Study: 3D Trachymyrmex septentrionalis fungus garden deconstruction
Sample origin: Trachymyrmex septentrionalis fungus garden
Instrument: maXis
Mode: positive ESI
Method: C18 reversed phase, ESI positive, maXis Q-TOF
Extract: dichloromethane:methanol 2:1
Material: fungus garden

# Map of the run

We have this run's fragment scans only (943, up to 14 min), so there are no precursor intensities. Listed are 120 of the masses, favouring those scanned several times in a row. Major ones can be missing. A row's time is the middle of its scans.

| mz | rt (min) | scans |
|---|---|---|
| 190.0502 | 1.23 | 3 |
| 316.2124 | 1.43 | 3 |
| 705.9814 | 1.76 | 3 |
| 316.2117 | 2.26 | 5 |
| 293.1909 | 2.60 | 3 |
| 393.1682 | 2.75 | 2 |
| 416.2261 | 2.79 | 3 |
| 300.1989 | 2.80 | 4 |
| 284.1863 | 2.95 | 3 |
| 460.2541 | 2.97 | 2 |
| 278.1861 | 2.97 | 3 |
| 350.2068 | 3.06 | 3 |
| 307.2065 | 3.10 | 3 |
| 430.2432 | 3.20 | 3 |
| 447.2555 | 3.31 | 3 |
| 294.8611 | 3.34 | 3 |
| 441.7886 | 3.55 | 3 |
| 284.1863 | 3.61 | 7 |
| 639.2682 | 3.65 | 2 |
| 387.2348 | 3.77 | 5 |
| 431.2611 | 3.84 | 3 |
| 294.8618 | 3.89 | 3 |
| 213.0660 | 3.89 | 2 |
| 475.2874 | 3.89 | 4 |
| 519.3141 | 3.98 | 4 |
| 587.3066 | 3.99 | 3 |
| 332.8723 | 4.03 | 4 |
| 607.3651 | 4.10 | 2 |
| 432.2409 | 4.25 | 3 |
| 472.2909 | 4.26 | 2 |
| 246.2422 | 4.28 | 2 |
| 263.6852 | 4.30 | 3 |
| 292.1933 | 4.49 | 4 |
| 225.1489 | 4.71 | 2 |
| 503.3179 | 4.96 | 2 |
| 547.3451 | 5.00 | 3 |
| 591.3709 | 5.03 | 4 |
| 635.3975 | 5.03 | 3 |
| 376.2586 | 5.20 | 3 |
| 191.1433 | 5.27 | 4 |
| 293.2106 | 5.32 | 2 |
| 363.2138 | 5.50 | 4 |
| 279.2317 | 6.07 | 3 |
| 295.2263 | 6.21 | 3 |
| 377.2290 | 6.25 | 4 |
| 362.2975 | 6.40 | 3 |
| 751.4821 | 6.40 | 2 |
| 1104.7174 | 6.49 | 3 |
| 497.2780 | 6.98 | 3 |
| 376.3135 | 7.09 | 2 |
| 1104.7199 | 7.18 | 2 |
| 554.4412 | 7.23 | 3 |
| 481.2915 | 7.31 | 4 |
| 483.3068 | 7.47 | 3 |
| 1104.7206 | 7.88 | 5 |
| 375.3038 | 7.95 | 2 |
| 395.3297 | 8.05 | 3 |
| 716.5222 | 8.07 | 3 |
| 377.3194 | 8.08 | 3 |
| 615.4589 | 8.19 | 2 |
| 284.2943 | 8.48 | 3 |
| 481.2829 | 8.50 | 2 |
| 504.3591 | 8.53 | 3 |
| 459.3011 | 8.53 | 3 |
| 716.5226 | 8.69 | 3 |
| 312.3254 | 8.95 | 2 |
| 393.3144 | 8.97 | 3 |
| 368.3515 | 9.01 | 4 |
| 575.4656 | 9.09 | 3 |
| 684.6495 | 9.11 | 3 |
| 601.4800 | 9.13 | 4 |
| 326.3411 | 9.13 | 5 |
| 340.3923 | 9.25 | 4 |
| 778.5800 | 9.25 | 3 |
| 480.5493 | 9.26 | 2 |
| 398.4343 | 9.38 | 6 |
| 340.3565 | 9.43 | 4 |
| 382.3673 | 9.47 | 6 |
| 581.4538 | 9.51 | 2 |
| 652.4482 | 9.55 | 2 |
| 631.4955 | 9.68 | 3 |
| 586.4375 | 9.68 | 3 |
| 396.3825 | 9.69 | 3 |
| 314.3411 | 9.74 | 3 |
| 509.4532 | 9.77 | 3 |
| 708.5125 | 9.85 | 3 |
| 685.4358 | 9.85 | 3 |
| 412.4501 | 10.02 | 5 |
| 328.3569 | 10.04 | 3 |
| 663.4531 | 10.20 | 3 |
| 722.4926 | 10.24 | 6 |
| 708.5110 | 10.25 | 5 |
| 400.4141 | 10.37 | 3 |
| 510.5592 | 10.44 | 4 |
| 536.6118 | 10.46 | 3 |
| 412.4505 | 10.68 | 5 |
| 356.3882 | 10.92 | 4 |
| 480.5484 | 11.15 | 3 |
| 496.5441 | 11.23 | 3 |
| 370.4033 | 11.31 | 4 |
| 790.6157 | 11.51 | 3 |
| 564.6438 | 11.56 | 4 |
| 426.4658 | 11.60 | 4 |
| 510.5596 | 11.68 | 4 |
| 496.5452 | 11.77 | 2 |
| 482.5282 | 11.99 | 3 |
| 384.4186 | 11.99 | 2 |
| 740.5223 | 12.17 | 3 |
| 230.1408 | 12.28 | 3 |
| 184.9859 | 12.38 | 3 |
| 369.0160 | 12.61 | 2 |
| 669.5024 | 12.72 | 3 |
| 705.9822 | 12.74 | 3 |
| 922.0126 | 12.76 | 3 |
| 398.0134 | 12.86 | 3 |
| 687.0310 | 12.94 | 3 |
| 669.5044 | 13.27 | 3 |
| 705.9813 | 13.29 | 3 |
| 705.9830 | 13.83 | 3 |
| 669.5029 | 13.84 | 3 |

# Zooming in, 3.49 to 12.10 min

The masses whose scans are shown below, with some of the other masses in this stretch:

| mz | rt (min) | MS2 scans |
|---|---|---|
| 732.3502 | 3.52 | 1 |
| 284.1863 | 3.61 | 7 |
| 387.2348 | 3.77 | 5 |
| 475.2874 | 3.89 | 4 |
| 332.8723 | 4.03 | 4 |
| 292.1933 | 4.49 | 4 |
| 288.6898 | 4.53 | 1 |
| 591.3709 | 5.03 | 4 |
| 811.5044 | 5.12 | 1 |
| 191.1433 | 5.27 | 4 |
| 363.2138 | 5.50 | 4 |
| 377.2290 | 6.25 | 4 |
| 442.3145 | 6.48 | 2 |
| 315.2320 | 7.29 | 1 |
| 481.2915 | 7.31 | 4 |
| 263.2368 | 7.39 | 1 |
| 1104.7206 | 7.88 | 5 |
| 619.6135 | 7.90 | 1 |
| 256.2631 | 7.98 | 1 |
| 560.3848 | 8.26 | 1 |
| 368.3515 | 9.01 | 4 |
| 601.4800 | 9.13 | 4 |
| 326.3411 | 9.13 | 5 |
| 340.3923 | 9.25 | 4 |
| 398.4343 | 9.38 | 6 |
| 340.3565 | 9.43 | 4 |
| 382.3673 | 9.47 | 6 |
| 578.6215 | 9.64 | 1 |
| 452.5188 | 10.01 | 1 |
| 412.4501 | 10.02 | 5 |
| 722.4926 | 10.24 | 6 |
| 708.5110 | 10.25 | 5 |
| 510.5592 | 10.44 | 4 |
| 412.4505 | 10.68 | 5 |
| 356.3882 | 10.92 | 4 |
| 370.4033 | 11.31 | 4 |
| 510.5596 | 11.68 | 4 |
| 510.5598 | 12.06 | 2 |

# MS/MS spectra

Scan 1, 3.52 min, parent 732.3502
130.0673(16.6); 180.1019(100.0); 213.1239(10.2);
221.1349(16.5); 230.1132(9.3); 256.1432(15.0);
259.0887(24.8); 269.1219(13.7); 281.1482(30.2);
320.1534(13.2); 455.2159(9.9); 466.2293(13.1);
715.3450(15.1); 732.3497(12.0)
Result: Formula C39H44F3N7O4 ([M+H]+), rings plus double bonds: 20. No structure assigned.
Assigned peaks:
- 130.0673 C6H9FNO+
- 256.1432 C7H19FN5O4+
- 715.3450 C39H44F3N7O3+•
- 732.3497 C39H45F3N7O4+ precursor

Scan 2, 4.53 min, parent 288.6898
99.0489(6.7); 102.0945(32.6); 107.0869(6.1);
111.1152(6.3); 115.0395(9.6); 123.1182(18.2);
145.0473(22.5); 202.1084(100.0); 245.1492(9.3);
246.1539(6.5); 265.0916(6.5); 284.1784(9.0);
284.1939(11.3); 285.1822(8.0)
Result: No confident match or formula.

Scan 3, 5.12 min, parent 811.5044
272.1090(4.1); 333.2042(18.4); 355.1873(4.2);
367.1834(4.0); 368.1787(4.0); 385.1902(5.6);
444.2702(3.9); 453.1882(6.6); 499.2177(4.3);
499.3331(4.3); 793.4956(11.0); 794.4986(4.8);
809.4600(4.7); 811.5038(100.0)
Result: Precursor loses H2O to 793.4956.

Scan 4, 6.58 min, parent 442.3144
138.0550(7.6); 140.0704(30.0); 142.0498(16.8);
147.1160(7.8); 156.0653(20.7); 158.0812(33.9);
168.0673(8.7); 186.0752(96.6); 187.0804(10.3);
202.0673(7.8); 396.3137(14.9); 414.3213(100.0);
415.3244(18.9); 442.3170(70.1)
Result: Ion formula C24H44NO6+; adduct and structure open. Estimated probability 0.98.
Assigned peaks:
- 138.0550 C7H8NO2+
- 140.0704 C7H10NO2+
- 142.0498 C6H8NO3+
- 156.0653 C7H10NO3+
- 158.0812 C7H12NO3+
- 168.0673 C8H10NO3+
- 396.3137 C23H42NO4+ (loss of CH2O2)
- 414.3213 C23H44NO5+ (loss of CO)
- 442.3170 C24H44NO6+ precursor

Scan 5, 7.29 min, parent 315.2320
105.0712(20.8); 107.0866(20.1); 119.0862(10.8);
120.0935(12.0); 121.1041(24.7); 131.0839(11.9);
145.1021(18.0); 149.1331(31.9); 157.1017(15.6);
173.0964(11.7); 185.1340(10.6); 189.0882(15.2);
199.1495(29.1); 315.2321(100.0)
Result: Ion formula C21H31O2+; adduct and structure open. Estimated probability 0.99.
Ranked candidates for C21H30O2 [M+H]+:
- 16-Dehydropregnenolone, CC(=O)C1=CCC2C3CC=C4CC(O)CCC4(C)C3CCC12C 0.10
- other 0.90
Assigned peaks:
- 105.0712 C8H9+
- 107.0866 C8H11+
- 119.0862 C9H11+
- 120.0935 C9H12+•
- 145.1021 C11H13+
- 149.1331 C11H17+
- 157.1017 C12H13+
- 173.0964 C12H13O+
- 185.1340 C14H17+
- 199.1495 C15H19+
- 315.2321 C21H31O2+ precursor

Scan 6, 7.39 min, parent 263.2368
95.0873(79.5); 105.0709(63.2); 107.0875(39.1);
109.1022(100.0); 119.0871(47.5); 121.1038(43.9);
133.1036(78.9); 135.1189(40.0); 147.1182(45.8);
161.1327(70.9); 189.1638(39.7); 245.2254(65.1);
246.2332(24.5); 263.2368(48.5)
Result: Ion formula C18H31O+; adduct and structure open. Estimated probability 1.00. Class: Fatty Acyls.
Assigned peaks:
- 105.0709 C8H9+
- 109.1022 C8H13+
- 119.0871 C9H11+
- 147.1182 C11H15+
- 161.1327 C12H17+
- 189.1638 C14H21+ (loss of C4H10O)
- 263.2368 C18H31O+ precursor

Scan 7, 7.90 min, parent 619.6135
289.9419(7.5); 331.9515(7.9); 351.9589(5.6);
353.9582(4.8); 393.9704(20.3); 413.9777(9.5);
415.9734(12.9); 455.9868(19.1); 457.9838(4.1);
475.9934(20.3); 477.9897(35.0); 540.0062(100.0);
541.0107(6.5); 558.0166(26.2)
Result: Likely inorganic or metal-containing ion. Estimated probability 0.80.

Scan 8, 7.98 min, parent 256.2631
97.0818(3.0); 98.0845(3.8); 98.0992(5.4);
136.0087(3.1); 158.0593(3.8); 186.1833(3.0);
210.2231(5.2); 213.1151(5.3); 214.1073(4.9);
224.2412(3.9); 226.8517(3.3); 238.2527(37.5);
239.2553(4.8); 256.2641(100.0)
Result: Ion formula C16H34NO+; adduct and structure open. Estimated probability 0.94.
Assigned peaks:
- 210.2231 C14H28N+ (loss of C2H6O)
- 238.2527 C16H32N+ (loss of H2O)
- 256.2641 C16H34NO+ precursor

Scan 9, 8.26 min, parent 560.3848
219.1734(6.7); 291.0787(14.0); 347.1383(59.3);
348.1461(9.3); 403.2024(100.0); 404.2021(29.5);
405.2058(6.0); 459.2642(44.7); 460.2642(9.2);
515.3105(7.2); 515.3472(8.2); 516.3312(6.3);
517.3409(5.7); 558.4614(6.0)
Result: Ranked ion formulas (unconfirmed): C35H50N3O3+ 0.09.

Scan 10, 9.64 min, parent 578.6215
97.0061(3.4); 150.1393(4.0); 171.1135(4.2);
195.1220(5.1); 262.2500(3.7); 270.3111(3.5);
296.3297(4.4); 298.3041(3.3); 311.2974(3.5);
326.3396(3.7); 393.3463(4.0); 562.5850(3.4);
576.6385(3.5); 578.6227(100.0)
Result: Ion formula probably C39H80NO+. A better scan would help confirm this.

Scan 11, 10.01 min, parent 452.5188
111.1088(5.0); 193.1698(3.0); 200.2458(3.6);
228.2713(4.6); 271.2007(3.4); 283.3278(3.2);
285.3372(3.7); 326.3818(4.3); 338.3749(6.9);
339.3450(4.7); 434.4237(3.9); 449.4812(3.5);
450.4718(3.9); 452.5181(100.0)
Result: Ion formula probably C31H66N+.

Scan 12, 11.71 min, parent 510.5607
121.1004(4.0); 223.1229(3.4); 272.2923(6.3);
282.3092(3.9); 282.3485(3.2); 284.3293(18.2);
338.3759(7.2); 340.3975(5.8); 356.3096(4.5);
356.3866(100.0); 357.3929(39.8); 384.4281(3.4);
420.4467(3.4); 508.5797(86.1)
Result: Ion formula probably C34H72NO+. A better scan would help confirm this.

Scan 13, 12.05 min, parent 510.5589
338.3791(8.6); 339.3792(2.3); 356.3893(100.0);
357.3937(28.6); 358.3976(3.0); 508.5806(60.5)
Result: Ion formula probably C34H72NO+. A better scan would help confirm this. Estimated probability 0.70.
Assigned peaks:
- 338.3791 C23H48N+
- 356.3893 C23H50NO+

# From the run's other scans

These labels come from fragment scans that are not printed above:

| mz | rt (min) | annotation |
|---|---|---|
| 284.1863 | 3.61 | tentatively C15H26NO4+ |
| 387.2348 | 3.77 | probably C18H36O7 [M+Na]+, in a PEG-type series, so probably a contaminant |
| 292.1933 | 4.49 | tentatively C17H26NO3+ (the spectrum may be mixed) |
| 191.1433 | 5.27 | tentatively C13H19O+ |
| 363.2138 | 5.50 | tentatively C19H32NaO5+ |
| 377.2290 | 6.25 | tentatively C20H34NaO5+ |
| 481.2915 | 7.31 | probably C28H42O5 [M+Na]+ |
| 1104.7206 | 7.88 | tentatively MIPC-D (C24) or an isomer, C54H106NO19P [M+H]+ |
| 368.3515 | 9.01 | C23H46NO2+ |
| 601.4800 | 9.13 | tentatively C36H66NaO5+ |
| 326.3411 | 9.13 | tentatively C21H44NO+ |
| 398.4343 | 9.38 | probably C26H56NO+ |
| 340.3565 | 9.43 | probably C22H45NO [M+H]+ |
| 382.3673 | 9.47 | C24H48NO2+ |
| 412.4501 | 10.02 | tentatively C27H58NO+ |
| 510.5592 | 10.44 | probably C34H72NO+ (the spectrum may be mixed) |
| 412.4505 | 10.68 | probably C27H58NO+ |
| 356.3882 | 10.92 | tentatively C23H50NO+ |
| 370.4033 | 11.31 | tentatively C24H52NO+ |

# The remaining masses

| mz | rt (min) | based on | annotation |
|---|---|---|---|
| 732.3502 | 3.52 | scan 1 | probably C39H44F3N7O4 [M+H]+ |
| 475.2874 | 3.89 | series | likely a PEG-type polymer or detergent, one of a series with steps of C2H4O |
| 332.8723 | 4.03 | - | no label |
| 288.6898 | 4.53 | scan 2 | no label |
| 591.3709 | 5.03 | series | likely a PEG-type polymer or detergent, one of a series with steps of C2H4O |
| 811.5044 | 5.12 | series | likely a PEG-type polymer or detergent, one of a series with steps of C2H4O |
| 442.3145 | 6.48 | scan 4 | C24H44NO6+ |
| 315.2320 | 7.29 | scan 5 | C21H31O2+ |
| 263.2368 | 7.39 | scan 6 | C18H31O+ |
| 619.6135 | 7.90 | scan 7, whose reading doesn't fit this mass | no label |
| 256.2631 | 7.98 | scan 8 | C16H34NO+ |
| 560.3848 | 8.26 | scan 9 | no label |
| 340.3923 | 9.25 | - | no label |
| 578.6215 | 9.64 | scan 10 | tentatively C39H80NO+ |
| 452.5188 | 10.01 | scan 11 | tentatively C31H66N+ |
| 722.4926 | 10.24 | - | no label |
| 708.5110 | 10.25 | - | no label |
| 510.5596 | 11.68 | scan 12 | tentatively C34H72NO+ |
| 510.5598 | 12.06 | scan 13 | tentatively C34H72NO+ |